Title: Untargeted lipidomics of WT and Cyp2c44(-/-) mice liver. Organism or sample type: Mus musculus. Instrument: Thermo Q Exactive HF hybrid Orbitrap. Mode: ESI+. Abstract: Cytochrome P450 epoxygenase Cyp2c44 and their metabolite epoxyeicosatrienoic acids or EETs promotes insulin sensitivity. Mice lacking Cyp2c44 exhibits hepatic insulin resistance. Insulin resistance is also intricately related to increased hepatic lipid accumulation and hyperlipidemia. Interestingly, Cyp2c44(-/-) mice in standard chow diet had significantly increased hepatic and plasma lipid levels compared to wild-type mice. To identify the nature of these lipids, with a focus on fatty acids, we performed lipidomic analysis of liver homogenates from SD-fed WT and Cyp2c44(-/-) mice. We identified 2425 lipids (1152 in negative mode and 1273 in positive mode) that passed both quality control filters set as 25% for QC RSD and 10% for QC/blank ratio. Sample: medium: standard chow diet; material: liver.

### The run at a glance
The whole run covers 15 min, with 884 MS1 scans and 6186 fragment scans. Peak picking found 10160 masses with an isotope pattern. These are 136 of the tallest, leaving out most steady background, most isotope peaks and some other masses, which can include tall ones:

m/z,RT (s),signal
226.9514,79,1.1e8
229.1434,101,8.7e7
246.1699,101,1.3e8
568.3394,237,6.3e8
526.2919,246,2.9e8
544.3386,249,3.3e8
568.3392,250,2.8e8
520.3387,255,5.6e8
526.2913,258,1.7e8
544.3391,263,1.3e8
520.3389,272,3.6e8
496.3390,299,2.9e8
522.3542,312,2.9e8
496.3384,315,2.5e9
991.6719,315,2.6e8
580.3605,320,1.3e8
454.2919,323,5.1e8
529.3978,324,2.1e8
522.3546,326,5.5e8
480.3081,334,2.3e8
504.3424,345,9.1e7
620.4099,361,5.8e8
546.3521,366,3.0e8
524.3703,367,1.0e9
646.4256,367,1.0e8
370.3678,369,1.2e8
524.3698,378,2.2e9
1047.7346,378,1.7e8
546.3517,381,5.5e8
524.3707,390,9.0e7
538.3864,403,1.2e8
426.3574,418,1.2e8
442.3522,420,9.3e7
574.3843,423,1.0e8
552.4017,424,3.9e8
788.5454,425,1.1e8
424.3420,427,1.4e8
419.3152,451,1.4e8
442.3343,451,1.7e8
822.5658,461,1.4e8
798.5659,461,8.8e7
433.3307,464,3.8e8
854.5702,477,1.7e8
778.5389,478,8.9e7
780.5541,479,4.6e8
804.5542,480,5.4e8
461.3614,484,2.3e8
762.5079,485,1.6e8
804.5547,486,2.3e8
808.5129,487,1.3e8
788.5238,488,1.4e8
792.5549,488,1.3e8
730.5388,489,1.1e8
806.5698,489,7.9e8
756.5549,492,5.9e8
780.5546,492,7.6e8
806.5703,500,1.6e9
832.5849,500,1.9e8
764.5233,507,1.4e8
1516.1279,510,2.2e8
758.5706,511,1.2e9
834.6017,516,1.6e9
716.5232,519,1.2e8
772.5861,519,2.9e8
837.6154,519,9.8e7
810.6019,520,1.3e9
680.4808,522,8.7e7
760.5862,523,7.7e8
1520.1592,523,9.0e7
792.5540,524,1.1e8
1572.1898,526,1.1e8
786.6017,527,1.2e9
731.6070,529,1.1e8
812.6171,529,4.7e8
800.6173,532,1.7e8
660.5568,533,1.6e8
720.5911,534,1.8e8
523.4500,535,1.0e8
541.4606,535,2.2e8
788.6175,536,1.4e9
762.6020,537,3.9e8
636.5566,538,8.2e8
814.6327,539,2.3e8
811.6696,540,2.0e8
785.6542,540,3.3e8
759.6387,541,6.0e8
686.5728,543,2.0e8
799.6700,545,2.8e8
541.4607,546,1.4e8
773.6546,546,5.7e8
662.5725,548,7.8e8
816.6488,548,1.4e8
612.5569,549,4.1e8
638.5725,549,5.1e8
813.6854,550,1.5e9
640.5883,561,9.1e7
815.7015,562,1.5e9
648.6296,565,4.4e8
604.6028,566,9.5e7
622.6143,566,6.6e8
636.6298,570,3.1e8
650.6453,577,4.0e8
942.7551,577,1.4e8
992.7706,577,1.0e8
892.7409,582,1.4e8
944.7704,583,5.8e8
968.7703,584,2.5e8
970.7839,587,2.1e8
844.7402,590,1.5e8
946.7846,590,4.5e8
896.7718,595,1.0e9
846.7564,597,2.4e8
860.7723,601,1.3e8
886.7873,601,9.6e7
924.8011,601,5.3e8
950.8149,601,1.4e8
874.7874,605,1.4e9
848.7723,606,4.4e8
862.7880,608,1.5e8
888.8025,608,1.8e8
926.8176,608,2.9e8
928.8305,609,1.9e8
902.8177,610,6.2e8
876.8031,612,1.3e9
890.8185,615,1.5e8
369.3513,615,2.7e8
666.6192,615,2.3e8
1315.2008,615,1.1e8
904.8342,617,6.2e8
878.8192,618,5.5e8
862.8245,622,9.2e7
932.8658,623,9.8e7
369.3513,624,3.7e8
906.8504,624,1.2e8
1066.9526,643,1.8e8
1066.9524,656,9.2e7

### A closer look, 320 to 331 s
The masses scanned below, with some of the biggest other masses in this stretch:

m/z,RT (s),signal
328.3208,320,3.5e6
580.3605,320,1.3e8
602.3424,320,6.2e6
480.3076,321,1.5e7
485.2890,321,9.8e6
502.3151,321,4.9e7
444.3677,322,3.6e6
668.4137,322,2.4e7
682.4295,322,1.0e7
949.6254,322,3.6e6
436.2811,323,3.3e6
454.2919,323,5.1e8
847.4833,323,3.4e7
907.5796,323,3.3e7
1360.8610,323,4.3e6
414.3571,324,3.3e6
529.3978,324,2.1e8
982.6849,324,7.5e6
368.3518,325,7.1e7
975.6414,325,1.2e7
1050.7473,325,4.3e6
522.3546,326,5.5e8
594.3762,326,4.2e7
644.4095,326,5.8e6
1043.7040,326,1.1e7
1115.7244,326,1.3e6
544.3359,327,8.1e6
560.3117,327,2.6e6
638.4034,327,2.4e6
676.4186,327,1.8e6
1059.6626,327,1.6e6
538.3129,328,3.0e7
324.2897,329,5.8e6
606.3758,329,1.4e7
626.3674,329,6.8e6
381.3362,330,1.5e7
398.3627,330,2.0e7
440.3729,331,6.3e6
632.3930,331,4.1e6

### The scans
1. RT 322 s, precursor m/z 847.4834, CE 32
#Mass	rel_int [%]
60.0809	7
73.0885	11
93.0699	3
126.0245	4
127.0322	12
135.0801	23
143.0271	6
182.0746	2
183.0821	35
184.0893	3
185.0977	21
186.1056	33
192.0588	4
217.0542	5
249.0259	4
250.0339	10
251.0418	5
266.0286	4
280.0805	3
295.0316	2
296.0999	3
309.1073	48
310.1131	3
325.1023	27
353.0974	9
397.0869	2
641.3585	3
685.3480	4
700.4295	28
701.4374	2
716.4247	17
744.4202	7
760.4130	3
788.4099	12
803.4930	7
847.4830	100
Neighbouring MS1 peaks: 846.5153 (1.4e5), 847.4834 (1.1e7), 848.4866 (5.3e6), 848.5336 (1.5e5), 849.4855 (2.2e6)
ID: Mass differences fit CO2 to 803.4930, C3H9N to 788.4099. Small ions: 93.0699 C7H9+, 60.0809 C3H10N+.

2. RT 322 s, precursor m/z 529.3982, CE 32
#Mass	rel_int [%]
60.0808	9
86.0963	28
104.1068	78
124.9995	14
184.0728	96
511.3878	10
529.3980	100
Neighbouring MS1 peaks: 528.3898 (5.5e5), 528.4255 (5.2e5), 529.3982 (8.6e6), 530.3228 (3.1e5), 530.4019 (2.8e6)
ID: Mass differences fit H2O to 511.3878. Formula candidates: C25H58N2O7P+, score 0.53. Assuming C25H58N2O7P+: assigned ions: 511.3878 C25H56N2O6P+, 184.0728 C5H15NO4P+, 124.9995 C2H6O4P+, 104.1068 C5H14NO+, 86.0963 C5H12N+, 60.0808 C3H10N+.

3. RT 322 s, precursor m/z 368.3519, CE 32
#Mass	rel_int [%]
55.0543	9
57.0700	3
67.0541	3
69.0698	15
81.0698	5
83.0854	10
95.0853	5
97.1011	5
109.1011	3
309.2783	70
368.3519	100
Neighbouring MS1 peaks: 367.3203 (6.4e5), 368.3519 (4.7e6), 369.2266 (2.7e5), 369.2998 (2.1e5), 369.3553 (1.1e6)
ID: A weak lead: FA 18:1 ester of choline, C23H46NO2, [M]+. Confidence 0.64.
Peak assignments:
  55.0543 = C4H7+
  67.0541 = C5H7+
  69.0698 = C5H9+
  81.0698 = C6H9+
  83.0854 = C6H11+
  95.0853 = C7H11+
  97.1011 = C7H13+
  109.1011 = C8H13+
  309.2783 = C20H37O2+ (C3H9N lost)
  368.3519 = precursor

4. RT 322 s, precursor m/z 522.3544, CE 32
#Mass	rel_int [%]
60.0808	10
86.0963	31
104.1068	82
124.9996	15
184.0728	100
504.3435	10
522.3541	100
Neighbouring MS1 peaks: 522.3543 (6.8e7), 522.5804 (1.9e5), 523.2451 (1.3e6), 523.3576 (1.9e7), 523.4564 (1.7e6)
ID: LPC 18:1, C26H52NO7P, [M+H]+; lysophosphatidylcholine by its class-specific fragments.
Peak assignments:
  60.0808 = C3H10N+
  86.0963 = C5H12N+
  104.1068 = C5H14NO+
  124.9996 = C2H6O4P+
  184.0728 = C5H15NO4P+
  504.3435 = C26H51NO6P+ (H2O lost)
  522.3541 = precursor

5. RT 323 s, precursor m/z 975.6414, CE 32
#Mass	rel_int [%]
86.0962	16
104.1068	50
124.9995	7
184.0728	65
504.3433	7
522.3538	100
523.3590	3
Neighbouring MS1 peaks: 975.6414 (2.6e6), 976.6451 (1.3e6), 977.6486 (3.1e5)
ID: Small ions: 104.1068 C5H14NO+, 86.0962 C5H12N+. Possible markers: 104.1068 (choline).

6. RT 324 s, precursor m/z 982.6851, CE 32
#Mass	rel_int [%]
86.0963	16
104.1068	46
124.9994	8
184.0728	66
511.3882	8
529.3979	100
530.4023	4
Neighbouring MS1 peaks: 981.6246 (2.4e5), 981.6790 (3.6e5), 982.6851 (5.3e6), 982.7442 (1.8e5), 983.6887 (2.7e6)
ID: Small ions: 104.1068 C5H14NO+, 86.0963 C5H12N+. Possible markers: 104.1068 (choline).

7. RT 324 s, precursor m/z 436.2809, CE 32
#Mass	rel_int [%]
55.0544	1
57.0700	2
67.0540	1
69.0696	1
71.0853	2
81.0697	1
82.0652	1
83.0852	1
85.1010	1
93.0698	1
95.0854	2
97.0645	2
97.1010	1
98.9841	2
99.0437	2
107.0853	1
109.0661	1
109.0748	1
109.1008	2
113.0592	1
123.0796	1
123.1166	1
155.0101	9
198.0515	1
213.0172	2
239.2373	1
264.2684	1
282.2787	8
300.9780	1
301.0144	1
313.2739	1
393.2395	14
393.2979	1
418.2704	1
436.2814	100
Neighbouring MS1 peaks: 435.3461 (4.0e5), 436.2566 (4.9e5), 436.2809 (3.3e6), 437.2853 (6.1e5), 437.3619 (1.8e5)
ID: Probably LPE 16:0, C21H44NO7P, as [M+H-H2O]+. Confidence 0.70.
Peak assignments:
  55.0544 = C4H7+
  57.0700 = C4H9+
  69.0696 = C5H9+
  71.0853 = C5H11+
  81.0697 = C6H9+
  82.0652 = C5H8N+
  83.0852 = C6H11+
  85.1010 = C6H13+
  95.0854 = C7H11+
  97.0645 = C6H9O+
  97.1010 = C7H13+
  98.9841 = H4O4P+
  99.0437 = C5H7O2+
  107.0853 = C8H11+
  109.1008 = C8H13+
  113.0592 = C6H9O2+
  155.0101 = C3H8O5P+
  239.2373 = C16H31O+
  264.2684 = C18H34N+
  282.2787 = C18H36NO+
  313.2739 = C19H37O3+
  393.2395 = C19H38O6P+ (C2H5N lost)
  418.2704 = C21H41NO5P+ (H2O lost)
  436.2814 = precursor

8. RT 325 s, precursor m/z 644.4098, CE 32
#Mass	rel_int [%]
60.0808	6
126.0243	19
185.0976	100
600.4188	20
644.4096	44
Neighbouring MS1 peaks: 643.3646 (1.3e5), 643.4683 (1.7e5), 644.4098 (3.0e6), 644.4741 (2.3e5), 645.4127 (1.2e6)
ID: Mass differences fit CO2 to 600.4188. Small ions: 60.0808 C3H10N+.

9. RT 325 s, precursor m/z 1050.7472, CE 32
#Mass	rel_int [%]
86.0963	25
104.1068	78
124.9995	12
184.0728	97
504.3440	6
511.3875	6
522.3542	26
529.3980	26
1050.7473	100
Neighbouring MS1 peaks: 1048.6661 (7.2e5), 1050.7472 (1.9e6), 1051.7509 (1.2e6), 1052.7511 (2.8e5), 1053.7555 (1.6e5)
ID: Small ions: 104.1068 C5H14NO+, 86.0963 C5H12N+. Possible markers: 104.1068 (choline).

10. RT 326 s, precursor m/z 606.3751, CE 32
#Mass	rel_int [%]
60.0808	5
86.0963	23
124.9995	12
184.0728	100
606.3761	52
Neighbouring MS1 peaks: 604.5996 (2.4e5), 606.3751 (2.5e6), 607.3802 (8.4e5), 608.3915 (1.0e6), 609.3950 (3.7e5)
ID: A weak lead: PC 22:2;O, C30H56NO9P, [M+H]+. Confidence 0.56.
Peak assignments:
  60.0808 = C3H10N+
  86.0963 = C5H12N+
  124.9995 = C2H6O4P+
  184.0728 = C5H15NO4P+
  606.3761 = precursor

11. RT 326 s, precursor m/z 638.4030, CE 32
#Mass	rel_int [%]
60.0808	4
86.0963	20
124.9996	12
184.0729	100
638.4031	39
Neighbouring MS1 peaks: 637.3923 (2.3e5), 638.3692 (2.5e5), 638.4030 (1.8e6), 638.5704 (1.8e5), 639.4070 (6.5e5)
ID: A weak lead: PC 23:1;O2, C31H60NO10P, [M+H]+. Confidence 0.64.
Peak assignments:
  60.0808 = C3H10N+
  86.0963 = C5H12N+
  124.9996 = C2H6O4P+
  184.0729 = C5H15NO4P+
  638.4031 = precursor

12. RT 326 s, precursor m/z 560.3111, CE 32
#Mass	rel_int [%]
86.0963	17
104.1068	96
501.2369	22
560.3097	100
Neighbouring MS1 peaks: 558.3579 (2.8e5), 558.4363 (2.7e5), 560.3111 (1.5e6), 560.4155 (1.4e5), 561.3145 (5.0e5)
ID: Elutes with scan 4, and together they fit one molecule, C26H52NO7P, as [M+H]+ there and [M+K]+ here. Probably LPC 18:1, C26H52NO7P, as [M+K]+. Confidence 0.89.
Peak assignments:
  86.0963 = C5H12N+
  104.1068 = C5H14NO+
  501.2369 = C23H43KO7P+ (C3H9N lost)
  560.3097 = precursor

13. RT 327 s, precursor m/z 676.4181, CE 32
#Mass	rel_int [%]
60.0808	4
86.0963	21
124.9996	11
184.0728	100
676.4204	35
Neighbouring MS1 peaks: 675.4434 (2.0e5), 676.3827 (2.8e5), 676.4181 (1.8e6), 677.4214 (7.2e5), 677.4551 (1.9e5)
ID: A weak lead: PC 26:3;O2, C34H62NO10P, [M+H]+. Confidence 0.67.
Peak assignments:
  60.0808 = C3H10N+
  86.0963 = C5H12N+
  124.9996 = C2H6O4P+
  184.0728 = C5H15NO4P+
  676.4204 = precursor

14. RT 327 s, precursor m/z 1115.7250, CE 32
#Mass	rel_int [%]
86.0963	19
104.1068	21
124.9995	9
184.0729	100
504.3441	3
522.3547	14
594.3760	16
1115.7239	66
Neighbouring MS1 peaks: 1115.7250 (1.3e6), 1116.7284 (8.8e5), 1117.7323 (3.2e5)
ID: Small ions: 104.1068 C5H14NO+, 86.0963 C5H12N+. Possible markers: 104.1068 (choline).

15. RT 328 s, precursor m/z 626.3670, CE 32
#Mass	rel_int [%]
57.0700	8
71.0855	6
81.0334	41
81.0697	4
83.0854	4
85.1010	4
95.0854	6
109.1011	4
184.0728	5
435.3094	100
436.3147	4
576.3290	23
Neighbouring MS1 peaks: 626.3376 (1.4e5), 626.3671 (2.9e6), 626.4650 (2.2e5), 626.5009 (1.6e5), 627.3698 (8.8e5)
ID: Small ions: 95.0854 C7H11+, 71.0855 C5H11+, 57.0700 C4H9+. Formula candidates: C29H57NO11P+, score 0.47.

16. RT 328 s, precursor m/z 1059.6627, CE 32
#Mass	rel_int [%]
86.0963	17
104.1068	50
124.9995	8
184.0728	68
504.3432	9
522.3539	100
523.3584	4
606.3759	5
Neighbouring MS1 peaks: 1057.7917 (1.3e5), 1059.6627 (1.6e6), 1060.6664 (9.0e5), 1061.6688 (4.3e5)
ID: Best ion formula, uncertain: C49H102N2NaO16P2+. This ion alone may not settle the call. Confidence 0.74.
Peak assignments:
  86.0963 = C5H12N+
  104.1068 = C5H14NO+

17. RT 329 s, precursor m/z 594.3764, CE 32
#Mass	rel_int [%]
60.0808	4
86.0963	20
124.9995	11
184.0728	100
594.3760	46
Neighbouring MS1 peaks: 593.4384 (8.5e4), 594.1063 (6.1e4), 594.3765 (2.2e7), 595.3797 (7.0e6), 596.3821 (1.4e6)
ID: Probably PC 21:1;O, C29H57NO9P, as [M]+. Confidence 0.85.
Peak assignments:
  60.0808 = C3H10N+
  86.0963 = C5H12N+
  124.9995 = C2H6O4P+
  184.0728 = C5H15NO4P+
  594.3760 = precursor

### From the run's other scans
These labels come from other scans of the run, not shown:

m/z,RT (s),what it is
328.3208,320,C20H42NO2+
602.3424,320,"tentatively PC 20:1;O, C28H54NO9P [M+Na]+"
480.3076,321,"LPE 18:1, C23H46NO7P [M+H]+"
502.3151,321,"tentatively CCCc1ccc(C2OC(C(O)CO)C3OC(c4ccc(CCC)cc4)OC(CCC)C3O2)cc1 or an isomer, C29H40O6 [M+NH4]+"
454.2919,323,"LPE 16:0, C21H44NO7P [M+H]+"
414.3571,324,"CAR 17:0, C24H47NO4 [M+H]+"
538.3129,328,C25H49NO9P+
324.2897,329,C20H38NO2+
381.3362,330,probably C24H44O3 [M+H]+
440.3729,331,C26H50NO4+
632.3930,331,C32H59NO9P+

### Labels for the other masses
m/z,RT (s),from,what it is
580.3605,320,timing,probably [M+H]+ of the molecule that gives 602.3424 (tentatively PC 20:1;O)
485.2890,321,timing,probably [M+H]+ of the molecule that gives 502.3151 (C29H40O6)
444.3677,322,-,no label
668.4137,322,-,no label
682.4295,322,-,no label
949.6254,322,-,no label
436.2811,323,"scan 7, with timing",probably [M+H-H2O]+ of the molecule that gives 454.2919 (LPE 16:0)
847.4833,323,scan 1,no label
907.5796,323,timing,probably [2M+H]+ of the molecule that gives 454.2919 (LPE 16:0)
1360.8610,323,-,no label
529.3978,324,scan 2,no label
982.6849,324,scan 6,no label
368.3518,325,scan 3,"tentatively FA 18:1 ester of choline, C23H46NO2 [M]+"
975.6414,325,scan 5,no label
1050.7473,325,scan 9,no label
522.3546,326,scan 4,"LPC 18:1, C26H52NO7P [M+H]+"
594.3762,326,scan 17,"likely PC 21:1;O, C29H57NO9P [M]+"
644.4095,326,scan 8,no label
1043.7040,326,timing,probably [2M+H]+ of the molecule that gives 522.3546 (LPC 18:1)
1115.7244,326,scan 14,no label
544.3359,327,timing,probably [M+Na]+ of the molecule that gives 522.3546 (LPC 18:1)
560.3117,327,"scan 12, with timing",probably [M+K]+ of the molecule that gives 522.3546 (LPC 18:1)
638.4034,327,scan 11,"tentatively PC 23:1;O2, C31H60NO10P [M+H]+"
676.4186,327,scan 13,"tentatively PC 26:3;O2, C34H62NO10P [M+H]+"
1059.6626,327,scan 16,tentatively C49H102N2NaO16P2+
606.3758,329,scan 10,"tentatively PC 22:2;O, C30H56NO9P [M+H]+"
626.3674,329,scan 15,no label
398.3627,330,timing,probably [M+NH4]+ of the molecule that gives 381.3362 (C24H44O3)

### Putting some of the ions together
- At 320 s, 2 masses probably come from one molecule, tentatively PC 20:1;O (C28H54NO9P): 602.3424 [M+Na]+ and 580.3605 [M+H]+.
- At 321 s, 2 masses probably come from one molecule, tentatively CCCc1ccc(C2OC(C(O)CO)C3OC(c4ccc(CCC)cc4)OC(CCC)C3O2)cc1 or an isomer (C29H40O6): 502.3151 [M+NH4]+ and 485.2890 [M+H]+.
- At 323 s, 3 masses probably come from one molecule, LPE 16:0 (C21H44NO7P): 454.2919 [M+H]+, 436.2811 [M+H-H2O]+ and 907.5796 [2M+H]+.
- At 326 s, 4 masses probably come from one molecule, LPC 18:1 (C26H52NO7P): 522.3546 [M+H]+, 544.3359 [M+Na]+, 560.3117 [M+K]+ and 1043.7040 [2M+H]+.
- At 330 s, 2 masses probably come from one molecule, C24H44O3: 381.3362 [M+H]+ and 398.3627 [M+NH4]+.